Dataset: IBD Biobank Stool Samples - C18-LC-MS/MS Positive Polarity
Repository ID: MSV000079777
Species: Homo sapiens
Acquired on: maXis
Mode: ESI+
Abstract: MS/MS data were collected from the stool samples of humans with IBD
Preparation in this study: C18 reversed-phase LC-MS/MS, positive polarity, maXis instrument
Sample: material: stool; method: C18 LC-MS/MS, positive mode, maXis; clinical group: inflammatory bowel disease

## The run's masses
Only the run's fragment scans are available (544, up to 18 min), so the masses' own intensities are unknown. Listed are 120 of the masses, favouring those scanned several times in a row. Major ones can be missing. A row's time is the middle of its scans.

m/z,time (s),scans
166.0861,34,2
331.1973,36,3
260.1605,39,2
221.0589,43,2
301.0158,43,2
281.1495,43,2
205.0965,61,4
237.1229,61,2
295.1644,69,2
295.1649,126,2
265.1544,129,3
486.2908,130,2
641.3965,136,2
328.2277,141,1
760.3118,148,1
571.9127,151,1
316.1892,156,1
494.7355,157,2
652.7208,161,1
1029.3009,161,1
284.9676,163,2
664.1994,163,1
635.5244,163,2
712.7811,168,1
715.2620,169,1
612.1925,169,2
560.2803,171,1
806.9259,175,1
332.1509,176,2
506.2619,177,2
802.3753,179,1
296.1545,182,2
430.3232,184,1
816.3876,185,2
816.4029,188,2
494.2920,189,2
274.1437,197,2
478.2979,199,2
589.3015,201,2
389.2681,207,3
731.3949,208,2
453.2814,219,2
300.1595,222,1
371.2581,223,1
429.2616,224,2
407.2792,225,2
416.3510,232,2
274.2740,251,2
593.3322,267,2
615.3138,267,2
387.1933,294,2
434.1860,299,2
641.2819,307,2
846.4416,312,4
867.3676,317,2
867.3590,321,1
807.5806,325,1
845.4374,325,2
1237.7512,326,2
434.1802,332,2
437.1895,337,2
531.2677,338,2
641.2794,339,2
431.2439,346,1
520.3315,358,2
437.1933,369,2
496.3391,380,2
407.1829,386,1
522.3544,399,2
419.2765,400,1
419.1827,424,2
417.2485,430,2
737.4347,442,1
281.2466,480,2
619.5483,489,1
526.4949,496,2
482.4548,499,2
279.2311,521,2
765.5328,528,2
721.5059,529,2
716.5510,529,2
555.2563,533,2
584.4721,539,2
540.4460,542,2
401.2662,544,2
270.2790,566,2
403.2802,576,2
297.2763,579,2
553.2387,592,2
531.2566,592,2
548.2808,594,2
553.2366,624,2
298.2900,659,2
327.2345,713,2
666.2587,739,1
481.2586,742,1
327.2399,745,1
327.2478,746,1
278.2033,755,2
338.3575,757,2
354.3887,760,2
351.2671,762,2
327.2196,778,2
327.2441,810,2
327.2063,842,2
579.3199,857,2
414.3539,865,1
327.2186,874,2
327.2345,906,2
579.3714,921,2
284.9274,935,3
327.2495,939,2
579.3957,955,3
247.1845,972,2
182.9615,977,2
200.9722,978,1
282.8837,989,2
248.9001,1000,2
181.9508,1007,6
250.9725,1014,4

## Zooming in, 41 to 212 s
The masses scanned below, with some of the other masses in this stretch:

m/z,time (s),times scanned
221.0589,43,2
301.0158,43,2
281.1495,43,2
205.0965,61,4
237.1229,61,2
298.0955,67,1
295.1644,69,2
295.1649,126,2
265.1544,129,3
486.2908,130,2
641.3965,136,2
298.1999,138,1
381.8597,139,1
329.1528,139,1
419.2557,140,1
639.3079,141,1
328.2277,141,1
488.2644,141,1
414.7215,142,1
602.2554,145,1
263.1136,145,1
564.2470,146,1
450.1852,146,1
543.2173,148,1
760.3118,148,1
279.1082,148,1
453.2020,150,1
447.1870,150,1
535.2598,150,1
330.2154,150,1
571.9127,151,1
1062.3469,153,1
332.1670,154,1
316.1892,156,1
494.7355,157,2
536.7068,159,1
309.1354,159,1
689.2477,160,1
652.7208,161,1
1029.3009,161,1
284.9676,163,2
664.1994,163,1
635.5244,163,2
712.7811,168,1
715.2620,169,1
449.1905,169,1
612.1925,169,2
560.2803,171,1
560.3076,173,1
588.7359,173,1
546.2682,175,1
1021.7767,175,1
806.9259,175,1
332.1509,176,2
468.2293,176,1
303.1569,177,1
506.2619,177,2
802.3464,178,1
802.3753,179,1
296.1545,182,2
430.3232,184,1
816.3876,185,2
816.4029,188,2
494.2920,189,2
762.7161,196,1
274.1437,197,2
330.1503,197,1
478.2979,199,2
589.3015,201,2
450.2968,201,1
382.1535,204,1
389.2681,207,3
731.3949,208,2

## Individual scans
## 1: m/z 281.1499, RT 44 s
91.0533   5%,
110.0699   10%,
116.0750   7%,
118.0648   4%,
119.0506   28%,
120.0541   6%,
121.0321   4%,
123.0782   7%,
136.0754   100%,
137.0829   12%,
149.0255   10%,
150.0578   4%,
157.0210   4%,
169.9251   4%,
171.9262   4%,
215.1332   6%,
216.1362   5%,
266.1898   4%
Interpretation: [M+H]+ of C14H20N2O4; a weak lead is Tyrosyl-Valine, CC(C)C(NC(=O)C(N)Cc1ccc(O)cc1)C(=O)O or something close to it.
Fragment ions: 137.0829 C8H11NO+• | 136.0754 C8H10NO+ | 118.0648 C8H8N+ | 91.0533 C7H7+
Ranked candidates for C14H20N2O4 [M+H]+: Tyrosyl-Valine, CC(C)C(NC(=O)C(N)Cc1ccc(O)cc1)C(=O)O, p=15% | other, p=85%

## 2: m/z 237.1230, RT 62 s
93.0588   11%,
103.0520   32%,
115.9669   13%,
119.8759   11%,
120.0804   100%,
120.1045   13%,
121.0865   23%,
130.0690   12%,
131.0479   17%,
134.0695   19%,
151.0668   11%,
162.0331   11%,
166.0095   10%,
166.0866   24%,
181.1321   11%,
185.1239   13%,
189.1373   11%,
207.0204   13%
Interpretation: C12H17N2O3+; most likely C12H16N2O3 as [M+H]+. No structure assigned.

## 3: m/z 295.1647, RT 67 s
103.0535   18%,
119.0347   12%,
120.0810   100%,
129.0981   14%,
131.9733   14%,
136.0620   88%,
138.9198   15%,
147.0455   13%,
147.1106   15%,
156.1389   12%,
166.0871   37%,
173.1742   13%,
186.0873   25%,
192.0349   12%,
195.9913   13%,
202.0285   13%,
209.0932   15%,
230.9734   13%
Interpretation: Ion formula probably C15H23N2O4+. A better scan would help confirm this.

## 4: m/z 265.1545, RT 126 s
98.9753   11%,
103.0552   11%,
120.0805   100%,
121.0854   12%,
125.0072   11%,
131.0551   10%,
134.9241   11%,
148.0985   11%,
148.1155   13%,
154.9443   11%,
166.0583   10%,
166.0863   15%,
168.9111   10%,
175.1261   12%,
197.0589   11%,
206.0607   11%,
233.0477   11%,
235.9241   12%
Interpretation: C14H21N2O3+; most likely C14H20N2O3 as [M+H]+. No structure assigned.

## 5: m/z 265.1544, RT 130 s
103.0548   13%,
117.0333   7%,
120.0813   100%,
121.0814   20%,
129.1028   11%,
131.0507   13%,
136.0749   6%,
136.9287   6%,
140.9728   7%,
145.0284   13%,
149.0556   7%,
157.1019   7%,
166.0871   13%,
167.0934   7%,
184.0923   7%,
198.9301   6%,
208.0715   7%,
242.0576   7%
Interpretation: C14H21N2O3+; most likely C14H20N2O3 as [M+H]+. No structure assigned. Class: Carboxylic acids and derivatives.
Fragment ions: 145.0284 C9H5O2+ | 136.0749 C8H10NO+ | 129.1028 C6H13N2O+ | 120.0813 C8H10N+ | 117.0333 C8H5O+ | 103.0548 C8H7+

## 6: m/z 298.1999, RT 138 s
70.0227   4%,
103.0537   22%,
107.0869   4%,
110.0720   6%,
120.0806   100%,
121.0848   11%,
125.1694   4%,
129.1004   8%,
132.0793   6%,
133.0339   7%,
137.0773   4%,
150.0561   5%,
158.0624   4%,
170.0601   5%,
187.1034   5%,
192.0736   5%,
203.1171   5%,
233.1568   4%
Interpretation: Ion formula probably C16H28NO4+.
Fragment ions: 132.0793 C9H10N+ | 120.0806 C8H10N+ | 103.0537 C8H7+

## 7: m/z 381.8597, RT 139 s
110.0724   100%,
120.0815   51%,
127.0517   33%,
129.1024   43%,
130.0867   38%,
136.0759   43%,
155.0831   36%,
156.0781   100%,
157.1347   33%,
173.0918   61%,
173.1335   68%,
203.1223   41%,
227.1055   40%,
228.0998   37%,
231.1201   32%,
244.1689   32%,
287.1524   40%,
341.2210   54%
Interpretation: Fragments with one fitting formula: 136.0759 C8H10NO+, 130.0867 C6H12NO2+, 129.1024 C6H13N2O+, 120.0815 C8H10N+. Often a marker: 136.0759 (tyrosine immonium), 120.0815 (phenylalanine immonium); isomers are possible.

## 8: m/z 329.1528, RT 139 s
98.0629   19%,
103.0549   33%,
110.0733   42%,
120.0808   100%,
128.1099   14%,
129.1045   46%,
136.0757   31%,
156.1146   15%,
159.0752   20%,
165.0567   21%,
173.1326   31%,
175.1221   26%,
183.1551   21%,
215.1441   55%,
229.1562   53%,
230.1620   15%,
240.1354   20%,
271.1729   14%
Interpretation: Fragments with one fitting formula: 173.1326 C13H17+, 120.0808 C8H10N+, 103.0549 C8H7+. Often a marker: 120.0808 (phenylalanine immonium); isomers are possible.

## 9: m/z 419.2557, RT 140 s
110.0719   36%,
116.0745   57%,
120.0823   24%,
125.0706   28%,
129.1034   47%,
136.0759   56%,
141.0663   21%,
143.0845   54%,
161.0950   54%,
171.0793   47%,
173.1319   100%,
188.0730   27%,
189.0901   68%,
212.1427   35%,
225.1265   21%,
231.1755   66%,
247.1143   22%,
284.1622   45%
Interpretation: Fragments with one fitting formula: 173.1319 C13H17+, 136.0759 C8H10NO+. Often a marker: 136.0759 (tyrosine immonium); isomers are possible.

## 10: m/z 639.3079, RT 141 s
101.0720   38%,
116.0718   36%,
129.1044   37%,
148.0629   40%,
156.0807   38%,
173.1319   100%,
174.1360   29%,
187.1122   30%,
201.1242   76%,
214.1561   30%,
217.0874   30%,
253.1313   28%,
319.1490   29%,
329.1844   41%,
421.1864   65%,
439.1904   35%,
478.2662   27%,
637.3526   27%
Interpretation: Fragments with one fitting formula: 173.1319 C13H17+, 156.0807 C11H10N+.

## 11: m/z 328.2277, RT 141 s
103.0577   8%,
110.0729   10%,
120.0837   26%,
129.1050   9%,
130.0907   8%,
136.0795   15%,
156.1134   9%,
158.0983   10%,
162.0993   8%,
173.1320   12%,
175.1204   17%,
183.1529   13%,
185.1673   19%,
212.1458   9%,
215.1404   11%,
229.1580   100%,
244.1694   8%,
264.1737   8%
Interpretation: Ion formula probably C21H30NO2+. The call may need more than this one scan.
Fragment ions: 264.1737 C19H22N+ | 244.1694 C16H22NO+ (C5H8O lost) | 229.1580 C16H21O+ (C5H9NO lost) | 173.1320 C13H17+

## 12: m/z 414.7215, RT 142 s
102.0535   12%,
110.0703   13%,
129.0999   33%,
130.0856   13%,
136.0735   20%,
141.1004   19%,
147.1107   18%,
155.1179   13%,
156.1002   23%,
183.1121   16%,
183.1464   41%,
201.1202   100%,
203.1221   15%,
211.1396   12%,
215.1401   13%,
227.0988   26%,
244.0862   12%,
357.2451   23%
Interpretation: Fragments with one fitting formula: 102.0535 C4H8NO2+.

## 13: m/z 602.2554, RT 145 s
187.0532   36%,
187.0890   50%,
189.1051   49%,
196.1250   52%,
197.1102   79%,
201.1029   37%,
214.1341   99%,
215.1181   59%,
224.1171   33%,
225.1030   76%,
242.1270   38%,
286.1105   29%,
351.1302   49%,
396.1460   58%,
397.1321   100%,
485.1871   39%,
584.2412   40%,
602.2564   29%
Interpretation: Mass differences fit H2O to 584.2412.

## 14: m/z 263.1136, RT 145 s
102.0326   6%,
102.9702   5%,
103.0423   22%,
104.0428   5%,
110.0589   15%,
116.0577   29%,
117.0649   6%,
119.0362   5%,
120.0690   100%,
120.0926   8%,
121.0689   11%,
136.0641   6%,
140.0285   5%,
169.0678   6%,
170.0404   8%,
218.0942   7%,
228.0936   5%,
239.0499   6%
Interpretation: Fragments with one fitting formula: 117.0649 C4H9N2O2+. Ranked ion formulas (unconfirmed): C12H15N4O3+, score 0.36.

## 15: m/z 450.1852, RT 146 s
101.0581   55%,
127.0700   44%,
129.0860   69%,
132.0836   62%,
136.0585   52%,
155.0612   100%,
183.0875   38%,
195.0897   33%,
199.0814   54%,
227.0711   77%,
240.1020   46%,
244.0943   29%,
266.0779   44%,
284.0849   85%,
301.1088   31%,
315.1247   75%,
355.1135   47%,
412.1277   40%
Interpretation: Unknown.

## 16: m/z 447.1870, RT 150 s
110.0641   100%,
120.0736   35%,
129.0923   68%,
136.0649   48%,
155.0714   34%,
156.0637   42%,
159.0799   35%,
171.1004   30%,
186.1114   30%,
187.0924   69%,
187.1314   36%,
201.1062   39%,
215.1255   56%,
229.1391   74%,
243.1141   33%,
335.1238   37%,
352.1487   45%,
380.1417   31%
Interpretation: Not annotated.

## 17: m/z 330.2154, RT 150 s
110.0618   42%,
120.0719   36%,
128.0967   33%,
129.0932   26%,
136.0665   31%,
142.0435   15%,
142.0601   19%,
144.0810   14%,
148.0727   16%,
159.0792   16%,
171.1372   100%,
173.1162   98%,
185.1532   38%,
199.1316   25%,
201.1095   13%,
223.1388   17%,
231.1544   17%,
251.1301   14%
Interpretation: Fragments with one fitting formula: 144.0810 C10H10N+, 142.0601 C5H8N3O2+.

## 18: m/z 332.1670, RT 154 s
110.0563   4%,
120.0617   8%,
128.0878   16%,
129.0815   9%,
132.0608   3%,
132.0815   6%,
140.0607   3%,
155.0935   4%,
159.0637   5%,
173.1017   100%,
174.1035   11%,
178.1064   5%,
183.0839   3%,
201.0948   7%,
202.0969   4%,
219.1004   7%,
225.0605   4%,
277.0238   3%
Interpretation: Fragments with one fitting formula: 173.1017 C6H13N4O2+, 132.0815 C9H10N+.

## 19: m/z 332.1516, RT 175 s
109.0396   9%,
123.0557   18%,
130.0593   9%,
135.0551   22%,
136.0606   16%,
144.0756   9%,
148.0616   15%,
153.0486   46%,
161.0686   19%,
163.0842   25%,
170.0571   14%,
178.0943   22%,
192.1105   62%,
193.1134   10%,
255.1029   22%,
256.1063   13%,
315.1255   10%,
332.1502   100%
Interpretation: Mass differences fit NH3 to 315.1255. Fragments with one fitting formula: 144.0756 C5H10N3O2+.

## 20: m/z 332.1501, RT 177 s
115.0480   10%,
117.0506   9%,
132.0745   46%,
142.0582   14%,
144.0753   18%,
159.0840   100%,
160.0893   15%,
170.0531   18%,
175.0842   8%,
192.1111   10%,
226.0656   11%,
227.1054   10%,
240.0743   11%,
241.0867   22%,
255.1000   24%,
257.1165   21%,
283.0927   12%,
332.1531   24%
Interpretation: Mass differences fit C2H5NO2 to 257.1165, C3H9NO2 to 241.0867. Fragments with one fitting formula: 144.0753 C5H10N3O2+.

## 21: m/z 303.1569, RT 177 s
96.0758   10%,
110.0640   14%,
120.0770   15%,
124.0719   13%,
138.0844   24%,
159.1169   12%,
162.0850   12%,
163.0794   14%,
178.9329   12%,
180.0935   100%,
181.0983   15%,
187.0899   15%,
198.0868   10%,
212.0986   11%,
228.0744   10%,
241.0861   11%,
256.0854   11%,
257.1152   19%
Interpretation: Mass differences fit C2H6O to 257.1152. Fragments with one fitting formula: 159.1169 C12H15+.

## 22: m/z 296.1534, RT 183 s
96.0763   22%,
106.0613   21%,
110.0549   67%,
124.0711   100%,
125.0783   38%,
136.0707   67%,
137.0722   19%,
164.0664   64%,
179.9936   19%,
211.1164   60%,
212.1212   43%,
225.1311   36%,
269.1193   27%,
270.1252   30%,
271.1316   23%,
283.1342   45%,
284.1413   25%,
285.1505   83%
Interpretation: Unknown.

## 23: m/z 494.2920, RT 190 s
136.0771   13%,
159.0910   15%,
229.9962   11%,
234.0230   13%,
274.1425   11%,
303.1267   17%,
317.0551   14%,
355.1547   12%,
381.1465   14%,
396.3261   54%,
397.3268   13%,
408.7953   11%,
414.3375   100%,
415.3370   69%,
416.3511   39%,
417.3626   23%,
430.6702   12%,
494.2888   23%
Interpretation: Ion formula probably C27H44NO5S+. A better scan would help confirm this. Much of the strong signal is not assigned to this ion.

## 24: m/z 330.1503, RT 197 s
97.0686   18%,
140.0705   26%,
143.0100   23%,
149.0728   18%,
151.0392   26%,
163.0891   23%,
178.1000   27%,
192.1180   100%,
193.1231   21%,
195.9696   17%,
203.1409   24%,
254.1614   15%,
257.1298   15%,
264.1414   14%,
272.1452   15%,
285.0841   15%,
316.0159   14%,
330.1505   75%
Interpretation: [M+H]+ of C19H20FNO3; best candidate, uncertain: Paroxetine, Fc1ccc(C2CCNCC2COc2ccc3c(c2)OCO3)cc1.

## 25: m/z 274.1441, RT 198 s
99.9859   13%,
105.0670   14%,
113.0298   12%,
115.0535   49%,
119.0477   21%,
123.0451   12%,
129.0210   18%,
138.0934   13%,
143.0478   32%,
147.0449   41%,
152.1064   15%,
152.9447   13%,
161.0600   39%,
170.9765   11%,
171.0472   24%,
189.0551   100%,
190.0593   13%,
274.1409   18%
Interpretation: C16H20NO3+; most likely C16H19NO3 as [M+H]+. No structure assigned.
Fragment ions: 274.1409 C16H20NO3+ (precursor) | 189.0551 C11H9O3+ (C5H11N lost) | 161.0600 C10H9O2+ | 152.1064 C9H14NO+ | 143.0478 C10H7O+ | 119.0477 C8H7O+ | 115.0535 C9H7+
Ranked candidates for C16H19NO3 [M+H]+: O=C(C=CC=Cc1ccc(O)c(O)c1)N1CCCCC1, p=15% | other, p=85%

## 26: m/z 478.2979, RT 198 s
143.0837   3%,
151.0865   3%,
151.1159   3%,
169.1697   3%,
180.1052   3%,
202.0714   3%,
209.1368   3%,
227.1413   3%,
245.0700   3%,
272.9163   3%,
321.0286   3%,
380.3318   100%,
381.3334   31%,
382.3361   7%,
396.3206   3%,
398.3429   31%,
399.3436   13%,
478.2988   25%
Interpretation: Ion formula probably C27H44NO4S+.
Fragment ions: 478.2988 C27H44NO4S+ (precursor) | 398.3429 C27H44NO+ (SO3 lost) | 380.3318 C27H42N+ (H2O4S lost)

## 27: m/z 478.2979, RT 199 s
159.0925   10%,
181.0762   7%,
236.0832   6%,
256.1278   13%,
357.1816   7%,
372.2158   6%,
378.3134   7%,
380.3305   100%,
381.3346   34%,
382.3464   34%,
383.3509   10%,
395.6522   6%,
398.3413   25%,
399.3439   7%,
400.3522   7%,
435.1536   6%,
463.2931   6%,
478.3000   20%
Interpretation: Mass differences fit SO3 to 398.3413.

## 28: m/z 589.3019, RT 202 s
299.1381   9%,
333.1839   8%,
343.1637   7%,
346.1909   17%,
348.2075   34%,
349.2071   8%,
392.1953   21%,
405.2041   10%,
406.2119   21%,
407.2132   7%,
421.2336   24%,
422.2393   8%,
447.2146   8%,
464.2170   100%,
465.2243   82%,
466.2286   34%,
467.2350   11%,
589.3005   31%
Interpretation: C33H41N4O6+; most likely C33H40N4O6 as [M+H]+. No structure assigned.
Fragment ions: 589.3005 C33H41N4O6+ (precursor) | 465.2243 C28H33O6+ | 447.2146 C28H31O5+ | 406.2119 C24H28N3O3+ | 405.2041 C26H29O4+ | 392.1953 C23H26N3O3+ | 349.2071 C14H29N4O6+ | 348.2075 C22H26N3O+ | 346.1909 C22H24N3O+ | 343.1637 C19H23N2O4+ | 333.1839 C23H25O2+ | 299.1381 C17H19N2O3+
Ranked candidates for C33H40N4O6 [M+H]+: CC=C1C(=CC2=NC(=Cc3[nH]c(CC4NC(=O)C(CC)=C4C)c(C)c3CCC(=O)O)C(CCC(=O)O)=C2C)NC(=O)C1C (in silico), p=13% | other, p=87%

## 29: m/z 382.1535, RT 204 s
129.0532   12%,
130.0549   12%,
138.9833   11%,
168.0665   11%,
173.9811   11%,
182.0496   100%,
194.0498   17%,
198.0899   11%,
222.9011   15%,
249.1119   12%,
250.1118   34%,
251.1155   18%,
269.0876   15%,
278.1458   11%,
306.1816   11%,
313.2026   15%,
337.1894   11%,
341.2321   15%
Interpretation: C16H24N5O4S+; most likely C16H23N5O4S as [M+H]+. No structure assigned.
Fragment ions: 306.1816 C16H24N3O3+ (N2OS lost) | 278.1458 C15H22N2OS+• | 251.1155 C8H19N4O3S+ | 250.1118 C11H16N5S+ | 194.0498 C7H8N5S+ | 182.0496 C6H8N5S+
Ranked candidates for C16H23N5O4S [M+H]+: CSc1nc(NCC=C(C)C)c2ncn(C3OC(CO)C(O)C3O)c2n1, p=44% | C=C(C)CCNc1nc(SC)nc2c1ncn2C1OC(CO)C(O)C1O, p=6% | CSc1nc2c(NCC=C(C)C)ncnc2n1C1OC(CO)C(O)C1O, p=4% | other, p=46%

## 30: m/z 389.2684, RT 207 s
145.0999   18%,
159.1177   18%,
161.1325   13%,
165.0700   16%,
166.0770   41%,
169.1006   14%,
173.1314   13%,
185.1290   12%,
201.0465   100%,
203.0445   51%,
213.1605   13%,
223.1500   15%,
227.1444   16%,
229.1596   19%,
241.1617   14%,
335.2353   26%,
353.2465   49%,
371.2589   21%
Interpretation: Composition C24H37O4+; not identified further. A better scan would help confirm this.

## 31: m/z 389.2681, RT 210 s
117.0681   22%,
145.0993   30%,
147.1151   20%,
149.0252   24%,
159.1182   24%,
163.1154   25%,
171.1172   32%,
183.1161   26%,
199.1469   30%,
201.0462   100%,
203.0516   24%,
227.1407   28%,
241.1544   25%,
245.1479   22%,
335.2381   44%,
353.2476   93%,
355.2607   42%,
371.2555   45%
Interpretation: Composition C24H37O4+; not identified further. Much of the strong signal is not assigned to this ion.

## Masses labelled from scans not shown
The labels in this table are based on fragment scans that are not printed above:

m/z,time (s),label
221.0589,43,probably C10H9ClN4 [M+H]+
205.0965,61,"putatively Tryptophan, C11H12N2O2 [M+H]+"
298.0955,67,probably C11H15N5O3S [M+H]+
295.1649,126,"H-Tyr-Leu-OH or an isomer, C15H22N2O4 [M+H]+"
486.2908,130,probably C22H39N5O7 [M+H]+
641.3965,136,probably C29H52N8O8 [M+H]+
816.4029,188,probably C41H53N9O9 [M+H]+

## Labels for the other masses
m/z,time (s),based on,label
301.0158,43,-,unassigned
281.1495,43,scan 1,"tentatively Tyrosyl-Valine or an isomer, C14H20N2O4 [M+H]+"
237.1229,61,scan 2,probably C12H16N2O3 [M+H]+
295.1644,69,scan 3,tentatively C15H23N2O4+
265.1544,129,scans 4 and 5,probably C14H20N2O3 [M+H]+
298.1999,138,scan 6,tentatively C16H28NO4+
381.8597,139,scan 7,unassigned
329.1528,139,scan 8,unassigned
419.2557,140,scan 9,unassigned
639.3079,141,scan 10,unassigned
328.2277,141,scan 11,tentatively C21H30NO2+
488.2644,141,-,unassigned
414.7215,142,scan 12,unassigned
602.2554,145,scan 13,unassigned
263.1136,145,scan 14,unassigned
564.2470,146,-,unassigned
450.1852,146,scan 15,unassigned
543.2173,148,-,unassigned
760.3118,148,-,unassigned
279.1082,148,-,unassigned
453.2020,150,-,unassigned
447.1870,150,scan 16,unassigned
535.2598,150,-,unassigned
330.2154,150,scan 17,unassigned
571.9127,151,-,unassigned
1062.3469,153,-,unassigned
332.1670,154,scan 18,unassigned
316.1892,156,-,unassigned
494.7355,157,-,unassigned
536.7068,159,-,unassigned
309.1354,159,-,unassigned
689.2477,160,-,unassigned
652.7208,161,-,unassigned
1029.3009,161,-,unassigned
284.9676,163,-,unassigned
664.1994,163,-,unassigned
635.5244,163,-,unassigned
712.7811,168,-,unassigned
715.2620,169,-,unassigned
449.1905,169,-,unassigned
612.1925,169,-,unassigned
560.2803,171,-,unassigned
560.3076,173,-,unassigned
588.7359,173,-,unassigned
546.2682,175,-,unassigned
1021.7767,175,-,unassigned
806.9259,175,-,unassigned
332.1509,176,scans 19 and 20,unassigned
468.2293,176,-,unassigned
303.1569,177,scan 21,unassigned
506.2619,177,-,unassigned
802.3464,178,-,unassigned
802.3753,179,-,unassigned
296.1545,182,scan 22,unassigned
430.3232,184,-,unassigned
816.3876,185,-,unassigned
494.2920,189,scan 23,tentatively C27H44NO5S+ (the spectrum may be mixed)
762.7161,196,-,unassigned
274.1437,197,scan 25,probably C16H19NO3 [M+H]+
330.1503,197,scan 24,"tentatively Paroxetine, C19H20FNO3 [M+H]+"
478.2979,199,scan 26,tentatively C27H44NO4S+
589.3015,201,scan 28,probably C33H40N4O6 [M+H]+
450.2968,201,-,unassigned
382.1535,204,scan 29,probably C16H23N5O4S [M+H]+
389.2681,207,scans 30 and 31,probably C24H37O4+
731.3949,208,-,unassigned